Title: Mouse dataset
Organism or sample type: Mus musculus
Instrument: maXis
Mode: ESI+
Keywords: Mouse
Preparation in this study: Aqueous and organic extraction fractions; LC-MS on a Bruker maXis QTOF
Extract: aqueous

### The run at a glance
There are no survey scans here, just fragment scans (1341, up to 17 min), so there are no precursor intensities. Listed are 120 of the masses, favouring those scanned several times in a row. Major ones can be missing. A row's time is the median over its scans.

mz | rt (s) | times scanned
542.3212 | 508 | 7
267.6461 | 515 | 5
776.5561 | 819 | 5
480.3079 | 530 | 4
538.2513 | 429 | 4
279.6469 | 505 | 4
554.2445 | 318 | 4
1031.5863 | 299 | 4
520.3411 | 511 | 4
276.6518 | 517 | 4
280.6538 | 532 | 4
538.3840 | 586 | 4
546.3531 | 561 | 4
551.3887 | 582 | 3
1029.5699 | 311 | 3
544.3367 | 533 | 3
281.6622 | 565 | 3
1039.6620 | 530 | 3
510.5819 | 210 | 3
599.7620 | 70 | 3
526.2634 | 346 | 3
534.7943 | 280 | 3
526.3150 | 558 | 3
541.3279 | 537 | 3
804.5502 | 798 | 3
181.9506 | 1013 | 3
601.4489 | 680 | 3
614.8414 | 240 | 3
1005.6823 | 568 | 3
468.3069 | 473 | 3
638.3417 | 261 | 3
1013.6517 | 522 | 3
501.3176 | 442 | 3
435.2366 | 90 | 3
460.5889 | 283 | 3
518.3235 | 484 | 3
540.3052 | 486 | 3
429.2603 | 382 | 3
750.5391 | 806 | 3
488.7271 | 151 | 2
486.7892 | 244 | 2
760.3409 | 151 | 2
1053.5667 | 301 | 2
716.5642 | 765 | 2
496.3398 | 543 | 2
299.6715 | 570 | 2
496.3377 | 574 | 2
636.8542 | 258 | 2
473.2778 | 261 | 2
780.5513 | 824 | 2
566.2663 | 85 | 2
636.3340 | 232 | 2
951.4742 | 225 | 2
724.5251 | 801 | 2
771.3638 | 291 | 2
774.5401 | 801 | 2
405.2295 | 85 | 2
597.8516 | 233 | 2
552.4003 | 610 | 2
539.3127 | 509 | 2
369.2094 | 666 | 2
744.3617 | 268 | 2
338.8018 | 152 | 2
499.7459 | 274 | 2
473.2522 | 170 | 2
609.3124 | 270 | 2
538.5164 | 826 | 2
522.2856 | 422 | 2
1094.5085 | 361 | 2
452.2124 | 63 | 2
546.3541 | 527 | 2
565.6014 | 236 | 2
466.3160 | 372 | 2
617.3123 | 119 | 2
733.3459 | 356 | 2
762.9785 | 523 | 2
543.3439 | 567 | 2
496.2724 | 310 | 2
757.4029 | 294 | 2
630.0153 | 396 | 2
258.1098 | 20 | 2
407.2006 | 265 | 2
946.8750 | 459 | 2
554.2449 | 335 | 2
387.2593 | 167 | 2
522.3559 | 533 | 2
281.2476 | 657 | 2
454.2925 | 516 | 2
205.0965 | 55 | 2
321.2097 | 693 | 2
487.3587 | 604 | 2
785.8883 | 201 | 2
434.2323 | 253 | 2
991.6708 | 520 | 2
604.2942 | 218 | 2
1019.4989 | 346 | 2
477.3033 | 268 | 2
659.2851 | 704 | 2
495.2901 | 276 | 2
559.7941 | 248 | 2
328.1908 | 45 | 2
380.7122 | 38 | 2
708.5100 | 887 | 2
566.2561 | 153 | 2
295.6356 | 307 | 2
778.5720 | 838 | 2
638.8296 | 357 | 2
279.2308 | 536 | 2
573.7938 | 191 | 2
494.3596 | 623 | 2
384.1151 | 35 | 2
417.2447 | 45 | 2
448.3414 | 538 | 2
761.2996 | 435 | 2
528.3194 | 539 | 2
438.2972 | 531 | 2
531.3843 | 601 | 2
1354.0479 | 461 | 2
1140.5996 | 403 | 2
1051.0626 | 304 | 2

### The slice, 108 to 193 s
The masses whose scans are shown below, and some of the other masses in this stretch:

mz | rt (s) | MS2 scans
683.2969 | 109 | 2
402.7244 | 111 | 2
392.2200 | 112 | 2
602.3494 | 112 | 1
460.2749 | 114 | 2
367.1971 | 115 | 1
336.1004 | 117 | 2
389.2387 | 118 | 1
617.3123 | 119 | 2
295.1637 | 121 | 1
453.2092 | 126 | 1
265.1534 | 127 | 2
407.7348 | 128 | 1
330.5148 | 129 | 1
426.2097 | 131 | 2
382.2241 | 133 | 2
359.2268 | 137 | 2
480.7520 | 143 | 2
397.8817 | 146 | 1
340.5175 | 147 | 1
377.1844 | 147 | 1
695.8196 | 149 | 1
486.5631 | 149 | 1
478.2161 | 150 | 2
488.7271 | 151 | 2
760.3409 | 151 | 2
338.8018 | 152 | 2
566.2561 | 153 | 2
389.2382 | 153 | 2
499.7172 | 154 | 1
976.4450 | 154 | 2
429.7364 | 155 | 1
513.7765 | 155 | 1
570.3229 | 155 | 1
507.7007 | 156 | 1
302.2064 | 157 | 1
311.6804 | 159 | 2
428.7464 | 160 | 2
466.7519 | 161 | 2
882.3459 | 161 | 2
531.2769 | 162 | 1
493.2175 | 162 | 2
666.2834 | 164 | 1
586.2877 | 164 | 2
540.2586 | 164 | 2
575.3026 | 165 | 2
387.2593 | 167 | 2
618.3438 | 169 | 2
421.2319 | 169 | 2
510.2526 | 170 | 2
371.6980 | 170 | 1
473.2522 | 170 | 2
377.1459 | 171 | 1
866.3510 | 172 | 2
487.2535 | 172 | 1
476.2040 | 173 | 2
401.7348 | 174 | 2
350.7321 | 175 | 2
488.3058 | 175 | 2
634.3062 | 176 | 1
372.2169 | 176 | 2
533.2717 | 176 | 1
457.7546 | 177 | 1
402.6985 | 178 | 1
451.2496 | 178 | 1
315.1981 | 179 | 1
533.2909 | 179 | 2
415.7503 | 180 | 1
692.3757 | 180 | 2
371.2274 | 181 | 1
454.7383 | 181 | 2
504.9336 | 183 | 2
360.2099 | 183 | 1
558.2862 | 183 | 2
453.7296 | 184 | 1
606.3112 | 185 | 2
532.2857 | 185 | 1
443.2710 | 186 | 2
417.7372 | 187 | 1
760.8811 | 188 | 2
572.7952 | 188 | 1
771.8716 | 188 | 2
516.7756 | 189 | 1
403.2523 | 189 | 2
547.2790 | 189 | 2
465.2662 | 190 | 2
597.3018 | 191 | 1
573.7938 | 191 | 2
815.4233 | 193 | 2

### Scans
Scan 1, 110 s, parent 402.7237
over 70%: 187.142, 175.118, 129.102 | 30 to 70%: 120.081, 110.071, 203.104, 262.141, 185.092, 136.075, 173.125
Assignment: No annotation.

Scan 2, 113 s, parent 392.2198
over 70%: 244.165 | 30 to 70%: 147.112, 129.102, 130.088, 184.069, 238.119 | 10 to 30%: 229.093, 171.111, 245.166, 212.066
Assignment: Best ion formula, uncertain: C20H30N3O5+. The call may need more than this one scan.
Peak assignments:
  244.165 C11H22N3O3+
  238.119 C11H16N3O3+
  212.066 C8H10N3O4+
  147.112 C6H15N2O2+

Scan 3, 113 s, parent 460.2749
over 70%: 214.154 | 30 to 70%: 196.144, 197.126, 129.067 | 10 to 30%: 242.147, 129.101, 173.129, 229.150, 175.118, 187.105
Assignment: Likely formula C20H37N5O7 ([M+H]+, ion C20H38N5O7+). A better scan would help confirm this.
Peak assignments:
  242.147 C6H20N5O5+
  214.154 C10H20N3O2+
  197.126 C5H17N4O4+
  196.144 C10H18N3O+
  175.118 C6H15N4O2+
  173.129 C8H17N2O2+

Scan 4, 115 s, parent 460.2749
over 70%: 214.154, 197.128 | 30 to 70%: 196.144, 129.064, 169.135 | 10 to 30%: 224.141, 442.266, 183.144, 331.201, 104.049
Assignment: Likely formula C20H37N5O7 ([M+H]+, ion C20H38N5O7+). A better scan would help confirm this.
Peak assignments:
  442.266 C20H36N5O6+
  331.201 C19H27N2O3+
  214.154 C10H20N3O2+
  197.128 C10H17N2O2+
  196.144 C10H18N3O+
  169.135 C9H17N2O+
  104.049 C7H6N+

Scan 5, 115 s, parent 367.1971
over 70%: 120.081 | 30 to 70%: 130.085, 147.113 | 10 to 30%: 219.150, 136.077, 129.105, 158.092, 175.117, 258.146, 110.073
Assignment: No annotation.

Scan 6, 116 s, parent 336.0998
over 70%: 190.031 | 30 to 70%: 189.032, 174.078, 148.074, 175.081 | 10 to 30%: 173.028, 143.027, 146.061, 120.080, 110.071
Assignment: Best ion formula, uncertain: C15H18N3O4S+.
Peak assignments:
  190.031 C10H8NOS+
  173.028 C7H9O3S+
  148.074 C9H10NO+
  146.061 C9H8NO+
  143.027 C5H7N2OS+
  110.071 C5H8N3+
Chance of each structure for C15H17N3O4S [M+H]+:
  O=C(O)CNC(=O)C1CSC(Cc2c[nH]c3ccc(O)cc23)N1 (in silico) 12%
  something else 88%

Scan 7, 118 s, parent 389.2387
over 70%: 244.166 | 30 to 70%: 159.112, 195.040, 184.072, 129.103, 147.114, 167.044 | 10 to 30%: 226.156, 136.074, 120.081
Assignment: No annotation.

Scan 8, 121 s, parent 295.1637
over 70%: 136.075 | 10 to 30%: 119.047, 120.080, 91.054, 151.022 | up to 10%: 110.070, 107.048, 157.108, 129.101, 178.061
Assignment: Likely formula C15H22N2O4 ([M+H]+, ion C15H23N2O4+). Likely class: Carboxylic acids and derivatives.
Peak assignments:
  136.075 C8H10NO+
  119.047 C8H7O+
  107.048 C7H7O+
  91.054 C7H7+

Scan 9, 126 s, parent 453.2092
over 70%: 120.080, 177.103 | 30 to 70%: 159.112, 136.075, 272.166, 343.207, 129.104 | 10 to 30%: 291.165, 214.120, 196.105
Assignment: No confident match or formula.

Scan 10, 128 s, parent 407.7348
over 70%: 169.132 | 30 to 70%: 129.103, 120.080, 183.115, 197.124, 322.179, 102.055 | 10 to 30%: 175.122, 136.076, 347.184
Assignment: Small ions: 102.055 C4H8NO2+.

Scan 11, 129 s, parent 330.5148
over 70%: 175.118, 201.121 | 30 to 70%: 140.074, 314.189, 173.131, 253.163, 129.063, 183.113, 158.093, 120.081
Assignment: No annotation.

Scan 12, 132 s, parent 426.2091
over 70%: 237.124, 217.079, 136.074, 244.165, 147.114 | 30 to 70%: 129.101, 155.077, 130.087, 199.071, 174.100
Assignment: No annotation.

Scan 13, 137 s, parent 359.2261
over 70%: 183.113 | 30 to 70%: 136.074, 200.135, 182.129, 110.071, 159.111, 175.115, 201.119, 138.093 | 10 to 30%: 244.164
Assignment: No confident match or formula.

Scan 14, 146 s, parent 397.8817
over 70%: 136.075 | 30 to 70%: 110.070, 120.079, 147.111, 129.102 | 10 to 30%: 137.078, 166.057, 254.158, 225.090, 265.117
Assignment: Small ions: 147.111 C6H15N2O2+.

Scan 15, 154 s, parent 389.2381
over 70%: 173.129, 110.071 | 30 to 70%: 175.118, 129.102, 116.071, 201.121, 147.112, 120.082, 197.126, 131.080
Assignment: Best ion formula, uncertain: C17H33N4O6+. The call may need more than this one scan.
Peak assignments:
  201.121 C9H17N2O3+
  175.118 C6H15N4O2+
  173.129 C8H17N2O2+
  147.112 C6H15N2O2+
  131.080 C5H11N2O2+
  116.071 C5H10NO2+
  110.071 C5H8N3+

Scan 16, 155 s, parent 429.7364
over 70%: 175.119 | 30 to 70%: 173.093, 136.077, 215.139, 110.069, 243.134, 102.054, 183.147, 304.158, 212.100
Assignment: Small ions: 102.054 C4H8NO2+.

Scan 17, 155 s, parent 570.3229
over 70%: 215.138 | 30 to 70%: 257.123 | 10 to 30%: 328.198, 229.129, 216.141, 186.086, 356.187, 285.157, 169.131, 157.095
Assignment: Likely formula C25H43N7O8 ([M+H]+, ion C25H44N7O8+).
Peak assignments:
  356.187 C10H26N7O7+
  229.129 C9H17N4O3+
  215.138 C10H19N2O3+
  186.086 C7H12N3O3+

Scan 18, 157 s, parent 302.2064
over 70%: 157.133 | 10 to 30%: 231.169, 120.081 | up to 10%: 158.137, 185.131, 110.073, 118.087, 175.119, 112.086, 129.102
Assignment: Likely formula C14H27N3O4 ([M+H]+, ion C14H28N3O4+). A better scan would help confirm this.
Peak assignments:
  231.169 C11H23N2O3+
  157.133 C8H17N2O+
  118.087 C5H12NO2+
  112.086 C5H10N3+
Chance of each structure for C14H27N3O4 [M+H]+:
  Ala-Ile-Val, CCC(C)C(NC(=O)C(C)N)C(=O)NC(C(=O)O)C(C)C 11%
  Ala-Leu-Val, CC(C)CC(NC(=O)C(C)N)C(=O)NC(C(=O)O)C(C)C 10%
  Leu-Ala-Val, CC(C)CC(N)C(=O)NC(C)C(=O)NC(C(=O)O)C(C)C 6%
  something else 73%

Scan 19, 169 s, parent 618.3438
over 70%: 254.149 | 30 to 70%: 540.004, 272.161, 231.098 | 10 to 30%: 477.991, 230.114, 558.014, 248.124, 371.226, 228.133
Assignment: Best ion formula, uncertain: C26H48N7O10+. The call may need more than this one scan.
Peak assignments:
  254.149 C12H20N3O3+

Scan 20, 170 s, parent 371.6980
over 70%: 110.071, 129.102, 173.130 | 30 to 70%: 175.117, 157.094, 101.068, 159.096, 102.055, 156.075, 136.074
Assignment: Small ions: 102.055 C4H8NO2+.

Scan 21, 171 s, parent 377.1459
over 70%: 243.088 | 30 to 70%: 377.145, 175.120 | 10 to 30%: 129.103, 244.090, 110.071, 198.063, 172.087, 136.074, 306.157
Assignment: Tentatively Riboflavin, Cc1cc2nc3c(=O)[nH]c(=O)nc-3n(CC(O)C(O)C(O)CO)c2cc1C (C17H20N4O6, [M+H]+).
Peak assignments:
  377.145 precursor
  172.087 C10H10N3+
  110.071 C5H8N3+
Chance of each structure for C17H20N4O6 [M+H]+:
  Riboflavin, Cc1cc2nc3c(=O)[nH]c(=O)nc-3n(CC(O)C(O)C(O)CO)c2cc1C 58%
  Cc1ccc2c(nc3c(=O)[nH]c(=O)nc-3n2CC(O)C(O)C(O)CO)c1C 11%
  something else 31%

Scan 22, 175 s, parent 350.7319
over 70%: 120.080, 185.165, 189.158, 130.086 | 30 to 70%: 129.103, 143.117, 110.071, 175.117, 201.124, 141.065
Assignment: Not annotated.

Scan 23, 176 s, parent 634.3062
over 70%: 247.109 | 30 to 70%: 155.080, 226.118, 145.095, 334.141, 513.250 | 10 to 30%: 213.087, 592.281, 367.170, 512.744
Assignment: Not annotated.

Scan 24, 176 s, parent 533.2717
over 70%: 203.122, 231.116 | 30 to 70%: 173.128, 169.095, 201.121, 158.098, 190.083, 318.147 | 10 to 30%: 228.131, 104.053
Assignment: No annotation.

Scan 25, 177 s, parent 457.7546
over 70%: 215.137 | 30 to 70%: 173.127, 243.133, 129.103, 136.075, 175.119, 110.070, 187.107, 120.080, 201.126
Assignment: Unassigned.

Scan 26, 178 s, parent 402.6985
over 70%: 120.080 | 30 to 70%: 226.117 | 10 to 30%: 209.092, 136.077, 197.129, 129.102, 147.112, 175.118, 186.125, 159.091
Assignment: No annotation.

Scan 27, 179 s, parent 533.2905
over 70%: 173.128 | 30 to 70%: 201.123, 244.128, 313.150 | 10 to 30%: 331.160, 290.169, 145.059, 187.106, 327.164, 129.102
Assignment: Likely formula C22H40N6O9 ([M+H]+, ion C22H41N6O9+). A better scan would help confirm this.
Peak assignments:
  290.169 C12H24N3O5+
  244.128 C10H18N3O4+
  201.123 C9H17N2O3+
  173.128 C8H17N2O2+

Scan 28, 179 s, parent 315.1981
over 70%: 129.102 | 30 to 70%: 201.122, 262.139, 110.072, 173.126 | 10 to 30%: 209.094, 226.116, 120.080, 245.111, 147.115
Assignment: Not annotated.

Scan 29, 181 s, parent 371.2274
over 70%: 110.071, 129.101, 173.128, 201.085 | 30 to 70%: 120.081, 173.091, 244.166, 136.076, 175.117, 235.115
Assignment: Formula candidates: C17H31N4O5+ 0.09.

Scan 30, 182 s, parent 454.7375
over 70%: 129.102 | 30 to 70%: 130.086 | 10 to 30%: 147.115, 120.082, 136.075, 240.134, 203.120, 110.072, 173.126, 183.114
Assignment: Not annotated.

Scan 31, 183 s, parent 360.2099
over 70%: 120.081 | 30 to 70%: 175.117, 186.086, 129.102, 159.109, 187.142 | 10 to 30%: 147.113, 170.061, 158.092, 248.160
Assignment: Likely formula C16H29N3O6 ([M+H]+, ion C16H30N3O6+). A better scan would help confirm this.
Peak assignments:
  248.160 C10H22N3O4+
  186.086 C7H12N3O3+
  170.061 C11H8NO+
  158.092 C6H12N3O2+
  147.113 C6H15N2O2+
Chance of each structure for C16H29N3O6 [M+H]+:
  Val-Glu-Leu, CC(C)CC(NC(=O)C(CCC(=O)O)NC(=O)C(N)C(C)C)C(=O)O 5%
  Val-Glu-Ile, CCC(C)C(NC(=O)C(CCC(=O)O)NC(=O)C(N)C(C)C)C(=O)O 5%
  Glu-Val-Leu, CC(C)CC(NC(=O)C(NC(=O)C(N)CCC(=O)O)C(C)C)C(=O)O 4%
  Glu-Val-Ile, CCC(C)C(NC(=O)C(NC(=O)C(N)CCC(=O)O)C(C)C)C(=O)O 4%
  something else 82%

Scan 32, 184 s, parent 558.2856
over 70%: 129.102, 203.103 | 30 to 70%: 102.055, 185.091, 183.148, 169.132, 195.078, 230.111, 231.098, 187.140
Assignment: Small ions: 102.055 C4H8NO2+.

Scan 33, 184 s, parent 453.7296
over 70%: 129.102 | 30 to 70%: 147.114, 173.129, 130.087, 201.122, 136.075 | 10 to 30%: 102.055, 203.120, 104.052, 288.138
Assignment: Small ions: 130.087 C6H12NO2+, 102.055 C4H8NO2+.

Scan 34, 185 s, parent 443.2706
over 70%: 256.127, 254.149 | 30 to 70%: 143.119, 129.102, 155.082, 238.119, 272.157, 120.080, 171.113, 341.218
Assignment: Unassigned.

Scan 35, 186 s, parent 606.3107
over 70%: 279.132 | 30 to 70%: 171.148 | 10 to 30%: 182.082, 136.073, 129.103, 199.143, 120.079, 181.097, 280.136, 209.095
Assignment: Likely formula C29H43N5O9 ([M+H]+, ion C29H44N5O9+). A better scan would help confirm this.
Peak assignments:
  182.082 C9H12NO3+
  181.097 C9H13N2O2+
Chance of each structure for C29H43N5O9 [M+H]+:
  CC(C)C(N)C(=O)NC(C(=O)NC(CCC(=O)O)C(=O)N1CCCC1C(=O)NC(Cc1ccc(O)cc1)C(=O)O)C(C)C (in silico) 12%
  CC(C)CC(NC(=O)C(C)(C)N)C(=O)NC(CCC(=O)O)C(=O)N1CCCC1C(=O)NC(Cc1ccc(O)cc1)C(=O)O (in silico) 3%
  something else 85%

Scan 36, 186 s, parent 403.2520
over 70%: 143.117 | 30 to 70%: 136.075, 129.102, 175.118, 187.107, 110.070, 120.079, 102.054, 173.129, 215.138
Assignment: Likely formula C18H34N4O6 ([M+H]+, ion C18H35N4O6+). A better scan would help confirm this.
Peak assignments:
  215.138 C10H19N2O3+
  187.107 C8H15N2O3+
  175.118 C6H15N4O2+
  173.129 C8H17N2O2+
  143.117 C7H15N2O+
  136.075 C8H10NO+
  110.070 C5H8N3+
  102.054 C4H8NO2+

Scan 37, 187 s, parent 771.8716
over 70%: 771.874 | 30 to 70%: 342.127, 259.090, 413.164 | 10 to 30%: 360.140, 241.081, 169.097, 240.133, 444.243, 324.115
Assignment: Unknown.

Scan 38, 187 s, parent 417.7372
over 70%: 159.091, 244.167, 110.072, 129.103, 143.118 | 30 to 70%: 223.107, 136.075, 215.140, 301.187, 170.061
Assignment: No annotation.

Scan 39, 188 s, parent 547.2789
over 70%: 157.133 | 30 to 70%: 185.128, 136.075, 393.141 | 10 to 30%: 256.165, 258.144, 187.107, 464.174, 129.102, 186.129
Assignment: Unknown.

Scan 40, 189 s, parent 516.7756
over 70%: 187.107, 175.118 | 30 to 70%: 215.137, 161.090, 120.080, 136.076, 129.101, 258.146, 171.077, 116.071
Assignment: Small ions: 161.090 C6H13N2O3+, 116.071 C5H10NO2+.

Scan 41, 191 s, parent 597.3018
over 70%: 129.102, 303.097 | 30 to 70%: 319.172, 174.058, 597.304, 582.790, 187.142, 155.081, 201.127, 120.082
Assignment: Unassigned.

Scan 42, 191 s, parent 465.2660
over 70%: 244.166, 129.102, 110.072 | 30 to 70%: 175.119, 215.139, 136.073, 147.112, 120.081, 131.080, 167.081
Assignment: No annotation.

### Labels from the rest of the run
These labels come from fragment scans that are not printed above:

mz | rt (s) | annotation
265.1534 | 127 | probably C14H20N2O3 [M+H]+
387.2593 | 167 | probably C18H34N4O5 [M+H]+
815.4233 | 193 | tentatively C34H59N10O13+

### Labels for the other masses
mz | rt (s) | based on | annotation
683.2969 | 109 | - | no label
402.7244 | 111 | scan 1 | no label
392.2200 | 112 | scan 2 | tentatively C20H30N3O5+
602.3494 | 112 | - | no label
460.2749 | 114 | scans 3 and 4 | probably C20H37N5O7 [M+H]+
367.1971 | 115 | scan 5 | no label
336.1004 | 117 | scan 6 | tentatively C15H18N3O4S+
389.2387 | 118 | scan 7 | no label
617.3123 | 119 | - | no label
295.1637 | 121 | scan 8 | probably C15H22N2O4 [M+H]+
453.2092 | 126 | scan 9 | no label
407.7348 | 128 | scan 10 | no label
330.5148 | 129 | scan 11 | no label
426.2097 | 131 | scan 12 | no label
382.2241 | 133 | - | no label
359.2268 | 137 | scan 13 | no label
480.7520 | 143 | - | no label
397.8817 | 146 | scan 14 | no label
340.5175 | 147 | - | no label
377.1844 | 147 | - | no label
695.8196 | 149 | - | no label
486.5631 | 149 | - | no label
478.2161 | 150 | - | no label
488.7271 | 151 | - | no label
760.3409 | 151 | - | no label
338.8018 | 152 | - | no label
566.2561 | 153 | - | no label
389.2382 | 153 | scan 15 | tentatively C17H33N4O6+
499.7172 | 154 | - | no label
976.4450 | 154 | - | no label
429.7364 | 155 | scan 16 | no label
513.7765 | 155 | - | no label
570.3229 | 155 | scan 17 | probably C25H43N7O8 [M+H]+
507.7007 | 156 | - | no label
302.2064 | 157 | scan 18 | probably C14H27N3O4 [M+H]+
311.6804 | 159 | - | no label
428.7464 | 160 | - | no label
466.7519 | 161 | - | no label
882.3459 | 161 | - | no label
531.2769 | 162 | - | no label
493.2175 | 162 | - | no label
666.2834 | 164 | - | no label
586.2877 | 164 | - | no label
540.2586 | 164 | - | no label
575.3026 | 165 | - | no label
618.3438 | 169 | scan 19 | tentatively C26H48N7O10+
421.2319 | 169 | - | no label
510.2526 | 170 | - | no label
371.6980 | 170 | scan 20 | no label
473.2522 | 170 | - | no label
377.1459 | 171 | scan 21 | tentatively Riboflavin, C17H20N4O6 [M+H]+
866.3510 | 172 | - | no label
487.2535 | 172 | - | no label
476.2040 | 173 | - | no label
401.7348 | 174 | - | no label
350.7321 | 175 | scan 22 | no label
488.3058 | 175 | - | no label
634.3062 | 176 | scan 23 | no label
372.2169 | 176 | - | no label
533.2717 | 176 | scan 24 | no label
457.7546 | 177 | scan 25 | no label
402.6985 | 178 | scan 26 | no label
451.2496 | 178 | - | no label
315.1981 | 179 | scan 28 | no label
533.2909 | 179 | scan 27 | probably C22H40N6O9 [M+H]+
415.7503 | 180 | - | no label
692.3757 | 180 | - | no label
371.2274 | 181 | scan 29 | no label
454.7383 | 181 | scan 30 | no label
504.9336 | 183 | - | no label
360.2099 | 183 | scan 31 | probably C16H29N3O6 [M+H]+
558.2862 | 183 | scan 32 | no label
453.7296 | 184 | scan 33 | no label
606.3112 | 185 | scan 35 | probably C29H43N5O9 [M+H]+
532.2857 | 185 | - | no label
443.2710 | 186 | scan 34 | no label
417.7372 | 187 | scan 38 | no label
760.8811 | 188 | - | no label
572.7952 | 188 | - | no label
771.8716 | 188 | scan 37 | no label
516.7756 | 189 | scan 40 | no label
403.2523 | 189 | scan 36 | probably C18H34N4O6 [M+H]+
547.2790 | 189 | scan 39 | no label
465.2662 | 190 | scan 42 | no label
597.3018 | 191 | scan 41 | no label
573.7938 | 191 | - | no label